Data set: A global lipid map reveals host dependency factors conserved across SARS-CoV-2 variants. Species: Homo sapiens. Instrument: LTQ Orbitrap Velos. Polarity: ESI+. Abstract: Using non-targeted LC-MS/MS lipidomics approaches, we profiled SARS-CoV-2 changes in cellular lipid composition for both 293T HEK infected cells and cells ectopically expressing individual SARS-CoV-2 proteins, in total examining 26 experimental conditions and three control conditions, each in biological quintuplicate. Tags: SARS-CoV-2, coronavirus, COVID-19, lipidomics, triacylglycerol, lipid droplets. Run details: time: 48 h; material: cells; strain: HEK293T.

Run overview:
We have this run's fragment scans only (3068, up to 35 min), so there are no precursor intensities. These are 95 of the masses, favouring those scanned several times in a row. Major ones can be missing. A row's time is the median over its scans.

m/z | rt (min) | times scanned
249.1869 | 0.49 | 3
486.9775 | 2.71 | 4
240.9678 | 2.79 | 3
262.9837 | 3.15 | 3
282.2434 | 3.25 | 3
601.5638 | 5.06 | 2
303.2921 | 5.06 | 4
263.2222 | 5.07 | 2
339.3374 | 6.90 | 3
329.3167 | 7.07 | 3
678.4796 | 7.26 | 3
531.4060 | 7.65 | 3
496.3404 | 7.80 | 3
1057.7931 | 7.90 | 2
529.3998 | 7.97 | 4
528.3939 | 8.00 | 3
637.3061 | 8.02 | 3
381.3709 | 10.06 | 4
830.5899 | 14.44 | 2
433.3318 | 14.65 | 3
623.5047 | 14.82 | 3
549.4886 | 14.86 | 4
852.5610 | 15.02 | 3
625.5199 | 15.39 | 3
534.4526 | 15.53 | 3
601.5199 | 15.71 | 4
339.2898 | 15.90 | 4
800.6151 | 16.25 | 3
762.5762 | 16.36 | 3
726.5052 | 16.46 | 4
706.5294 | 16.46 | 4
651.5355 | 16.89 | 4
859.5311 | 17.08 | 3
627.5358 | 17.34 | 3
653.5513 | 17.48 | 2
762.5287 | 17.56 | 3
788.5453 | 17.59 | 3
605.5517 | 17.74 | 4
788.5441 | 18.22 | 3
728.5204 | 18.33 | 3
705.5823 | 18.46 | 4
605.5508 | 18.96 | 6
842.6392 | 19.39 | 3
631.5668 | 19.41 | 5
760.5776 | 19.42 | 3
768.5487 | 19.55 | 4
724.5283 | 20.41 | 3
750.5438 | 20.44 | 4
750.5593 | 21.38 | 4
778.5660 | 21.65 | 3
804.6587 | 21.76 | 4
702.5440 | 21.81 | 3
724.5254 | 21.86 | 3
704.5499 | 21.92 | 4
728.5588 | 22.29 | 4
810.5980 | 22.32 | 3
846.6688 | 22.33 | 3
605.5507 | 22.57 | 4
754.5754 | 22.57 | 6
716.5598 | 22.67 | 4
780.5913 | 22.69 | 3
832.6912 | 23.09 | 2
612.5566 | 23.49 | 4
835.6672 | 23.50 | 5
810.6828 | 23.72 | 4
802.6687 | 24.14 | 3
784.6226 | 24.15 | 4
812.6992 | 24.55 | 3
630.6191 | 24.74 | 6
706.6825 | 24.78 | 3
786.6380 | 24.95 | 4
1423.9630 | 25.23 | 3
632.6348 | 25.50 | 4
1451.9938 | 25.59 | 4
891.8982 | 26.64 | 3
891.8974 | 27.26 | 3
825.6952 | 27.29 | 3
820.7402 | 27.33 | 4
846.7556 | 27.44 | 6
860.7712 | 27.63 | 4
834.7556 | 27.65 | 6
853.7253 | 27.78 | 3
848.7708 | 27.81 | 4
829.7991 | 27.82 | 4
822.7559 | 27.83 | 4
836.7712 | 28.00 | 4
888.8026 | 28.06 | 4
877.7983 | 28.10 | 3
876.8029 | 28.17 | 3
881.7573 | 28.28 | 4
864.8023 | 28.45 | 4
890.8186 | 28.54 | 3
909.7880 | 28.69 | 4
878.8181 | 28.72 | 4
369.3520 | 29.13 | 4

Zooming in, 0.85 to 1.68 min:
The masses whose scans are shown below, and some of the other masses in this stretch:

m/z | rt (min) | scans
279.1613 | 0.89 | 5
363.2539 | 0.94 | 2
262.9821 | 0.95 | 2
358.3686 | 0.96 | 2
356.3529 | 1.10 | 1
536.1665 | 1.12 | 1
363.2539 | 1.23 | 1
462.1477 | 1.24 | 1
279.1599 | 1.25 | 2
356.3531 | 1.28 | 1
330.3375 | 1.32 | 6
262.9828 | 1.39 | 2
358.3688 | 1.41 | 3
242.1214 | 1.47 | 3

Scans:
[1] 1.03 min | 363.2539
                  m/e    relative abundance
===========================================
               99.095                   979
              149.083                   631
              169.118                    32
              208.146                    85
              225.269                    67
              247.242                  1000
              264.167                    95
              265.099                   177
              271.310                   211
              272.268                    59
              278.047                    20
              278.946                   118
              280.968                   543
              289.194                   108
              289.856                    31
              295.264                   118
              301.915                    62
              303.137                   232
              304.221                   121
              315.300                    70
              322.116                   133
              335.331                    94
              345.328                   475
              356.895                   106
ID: Ion formula probably C22H35O4+. This scan alone may not settle the call. Some main peaks are unassigned, so the spectrum may be mixed.

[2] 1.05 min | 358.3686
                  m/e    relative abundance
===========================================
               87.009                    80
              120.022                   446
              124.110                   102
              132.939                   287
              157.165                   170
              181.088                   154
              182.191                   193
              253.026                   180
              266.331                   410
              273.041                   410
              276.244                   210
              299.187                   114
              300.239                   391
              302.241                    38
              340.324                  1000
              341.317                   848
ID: Ion formula probably C22H48NO2+. Some main peaks are unassigned, so the spectrum may be mixed.

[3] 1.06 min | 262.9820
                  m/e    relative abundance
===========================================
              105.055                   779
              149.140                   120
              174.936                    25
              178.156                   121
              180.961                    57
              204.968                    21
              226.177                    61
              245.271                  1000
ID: No annotation.

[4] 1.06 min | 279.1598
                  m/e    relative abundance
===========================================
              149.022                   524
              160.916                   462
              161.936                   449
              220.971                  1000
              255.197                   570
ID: Ion formula probably C16H23O4+. This scan alone may not settle the call.

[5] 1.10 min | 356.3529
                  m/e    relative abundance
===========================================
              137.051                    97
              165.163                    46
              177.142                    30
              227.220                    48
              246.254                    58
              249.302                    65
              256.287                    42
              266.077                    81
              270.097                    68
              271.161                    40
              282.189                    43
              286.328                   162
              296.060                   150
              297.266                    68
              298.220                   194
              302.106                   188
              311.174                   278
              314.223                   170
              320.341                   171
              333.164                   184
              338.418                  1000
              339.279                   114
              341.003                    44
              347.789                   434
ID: Ion formula probably C22H46NO2+. Some main peaks are unassigned, so the spectrum may be mixed.

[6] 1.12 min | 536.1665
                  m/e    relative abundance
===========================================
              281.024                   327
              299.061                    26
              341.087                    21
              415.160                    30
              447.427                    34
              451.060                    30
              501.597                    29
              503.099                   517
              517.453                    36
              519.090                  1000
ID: Likely siloxane background ion. This scan alone may not settle the call.

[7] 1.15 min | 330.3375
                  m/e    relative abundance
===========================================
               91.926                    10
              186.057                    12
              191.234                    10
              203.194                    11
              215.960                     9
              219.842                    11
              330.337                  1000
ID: Ion formula probably C20H44NO2+. This scan alone may not settle the call.

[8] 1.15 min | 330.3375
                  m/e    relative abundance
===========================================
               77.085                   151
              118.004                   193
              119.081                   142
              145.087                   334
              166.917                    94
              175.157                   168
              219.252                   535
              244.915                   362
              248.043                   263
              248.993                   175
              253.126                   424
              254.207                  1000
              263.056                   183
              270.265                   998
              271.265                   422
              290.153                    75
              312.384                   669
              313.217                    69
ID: Ion formula probably C20H44NO2+. This scan alone may not settle the call. Some main peaks are unassigned, so the spectrum may be mixed.

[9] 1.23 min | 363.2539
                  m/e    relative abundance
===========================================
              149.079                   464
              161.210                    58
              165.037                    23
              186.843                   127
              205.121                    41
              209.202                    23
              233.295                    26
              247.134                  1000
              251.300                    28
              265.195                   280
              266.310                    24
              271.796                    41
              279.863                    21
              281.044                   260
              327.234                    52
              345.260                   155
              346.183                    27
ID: Ion formula probably C22H35O4+.
Assigned peaks: 247.134: C15H19O3+; 265.195: C20H25+
Possible structures for C22H36O5 [M+H-H2O]+ (probability): 16,16-dimethyl Prostaglandin E2, CCCCC(C)(C)C(O)C=CC1C(O)CC(=O)C1CC=CCCCC(=O)O, p=0.13; not listed, p=0.87

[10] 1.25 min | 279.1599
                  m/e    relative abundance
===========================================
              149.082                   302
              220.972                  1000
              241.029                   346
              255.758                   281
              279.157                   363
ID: Ion formula probably C16H23O4+. This scan alone may not settle the call.

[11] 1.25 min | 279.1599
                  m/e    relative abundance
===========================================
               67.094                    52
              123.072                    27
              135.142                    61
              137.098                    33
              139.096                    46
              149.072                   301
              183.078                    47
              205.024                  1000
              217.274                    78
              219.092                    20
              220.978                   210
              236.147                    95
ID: Ion formula probably C16H23O4+. This scan alone may not settle the call. Some main peaks are unassigned, so the spectrum may be mixed.

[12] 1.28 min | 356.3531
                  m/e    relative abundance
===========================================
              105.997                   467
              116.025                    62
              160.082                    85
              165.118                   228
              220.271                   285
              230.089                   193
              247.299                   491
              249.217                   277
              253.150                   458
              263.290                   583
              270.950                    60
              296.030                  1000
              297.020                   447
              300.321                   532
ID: Ion formula probably C22H46NO2+. Some main peaks are unassigned, so the spectrum may be mixed.

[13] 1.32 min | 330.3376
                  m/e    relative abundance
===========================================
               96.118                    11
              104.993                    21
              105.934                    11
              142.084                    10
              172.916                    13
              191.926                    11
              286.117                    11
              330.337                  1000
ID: Ion formula probably C20H44NO2+. This scan alone may not settle the call.

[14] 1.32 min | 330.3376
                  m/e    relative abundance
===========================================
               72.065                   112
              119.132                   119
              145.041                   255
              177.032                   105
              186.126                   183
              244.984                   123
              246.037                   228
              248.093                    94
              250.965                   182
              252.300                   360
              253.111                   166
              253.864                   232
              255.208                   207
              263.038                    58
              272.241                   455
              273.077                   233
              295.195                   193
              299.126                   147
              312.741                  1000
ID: Composition C20H44NO2+; not identified further. This scan alone may not settle the call. Some main peaks are unassigned, so the spectrum may be mixed.

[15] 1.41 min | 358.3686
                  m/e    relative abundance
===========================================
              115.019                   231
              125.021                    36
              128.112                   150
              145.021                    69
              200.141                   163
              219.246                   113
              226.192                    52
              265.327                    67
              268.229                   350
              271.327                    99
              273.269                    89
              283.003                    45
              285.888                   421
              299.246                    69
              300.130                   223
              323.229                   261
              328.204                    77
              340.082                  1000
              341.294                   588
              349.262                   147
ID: Ion formula probably C22H48NO2+. This scan alone may not settle the call. Some main peaks are unassigned, so the spectrum may be mixed.

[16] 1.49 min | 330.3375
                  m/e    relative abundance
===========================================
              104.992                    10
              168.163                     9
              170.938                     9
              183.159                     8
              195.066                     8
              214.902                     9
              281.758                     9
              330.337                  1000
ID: Ion formula probably C20H44NO2+. This scan alone may not settle the call.

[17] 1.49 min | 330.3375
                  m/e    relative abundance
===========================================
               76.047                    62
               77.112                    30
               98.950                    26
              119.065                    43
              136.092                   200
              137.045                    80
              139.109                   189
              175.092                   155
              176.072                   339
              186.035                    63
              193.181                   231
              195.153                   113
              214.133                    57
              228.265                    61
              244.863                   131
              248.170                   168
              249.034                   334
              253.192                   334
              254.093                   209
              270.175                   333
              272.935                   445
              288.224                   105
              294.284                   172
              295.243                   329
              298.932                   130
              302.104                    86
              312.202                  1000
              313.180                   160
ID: Ion formula probably C20H44NO2+. This scan alone may not settle the call. Some main peaks are unassigned, so the spectrum may be mixed.

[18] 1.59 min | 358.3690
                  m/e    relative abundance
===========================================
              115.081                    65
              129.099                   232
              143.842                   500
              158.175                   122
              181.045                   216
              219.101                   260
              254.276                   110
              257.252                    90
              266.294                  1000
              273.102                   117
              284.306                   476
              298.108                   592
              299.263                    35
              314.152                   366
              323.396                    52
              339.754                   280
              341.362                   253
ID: Ion formula probably C22H48NO2+. This scan alone may not settle the call. Some main peaks are unassigned, so the spectrum may be mixed.

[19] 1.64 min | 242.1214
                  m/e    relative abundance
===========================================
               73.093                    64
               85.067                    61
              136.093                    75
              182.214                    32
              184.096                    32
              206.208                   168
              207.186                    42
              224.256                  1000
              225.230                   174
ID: Ion formula probably C12H20NO2S+. This scan alone may not settle the call. Some main peaks are unassigned, so the spectrum may be mixed.

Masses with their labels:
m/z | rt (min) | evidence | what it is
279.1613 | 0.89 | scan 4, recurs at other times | tentatively C16H23O4+ (perhaps background, or a peak's tail)
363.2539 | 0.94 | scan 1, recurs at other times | tentatively C22H35O4+ (the spectrum may be mixed) (perhaps background, or a peak's tail)
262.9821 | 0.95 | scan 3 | unknown
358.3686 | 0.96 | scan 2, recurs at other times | tentatively C22H48NO2+ (the spectrum may be mixed) (perhaps background, or a peak's tail)
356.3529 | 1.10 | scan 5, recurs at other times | tentatively C22H46NO2+ (the spectrum may be mixed) (perhaps background, or a peak's tail)
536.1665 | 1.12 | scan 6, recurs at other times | probably a siloxane background ion (perhaps background, or a peak's tail)
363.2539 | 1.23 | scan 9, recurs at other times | tentatively C22H35O4+ (perhaps background, or a peak's tail)
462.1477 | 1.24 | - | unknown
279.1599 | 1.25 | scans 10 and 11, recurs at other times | tentatively C16H23O4+ (perhaps background, or a peak's tail)
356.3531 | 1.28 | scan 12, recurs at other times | tentatively C22H46NO2+ (the spectrum may be mixed) (perhaps background, or a peak's tail)
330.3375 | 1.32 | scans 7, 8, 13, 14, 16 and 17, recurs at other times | tentatively C20H44NO2+ (perhaps background, or a peak's tail)
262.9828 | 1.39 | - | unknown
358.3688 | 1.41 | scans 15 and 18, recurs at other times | tentatively C22H48NO2+ (the spectrum may be mixed) (perhaps background, or a peak's tail)
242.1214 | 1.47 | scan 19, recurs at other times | tentatively C12H20NO2S+ (the spectrum may be mixed) (perhaps background, or a peak's tail)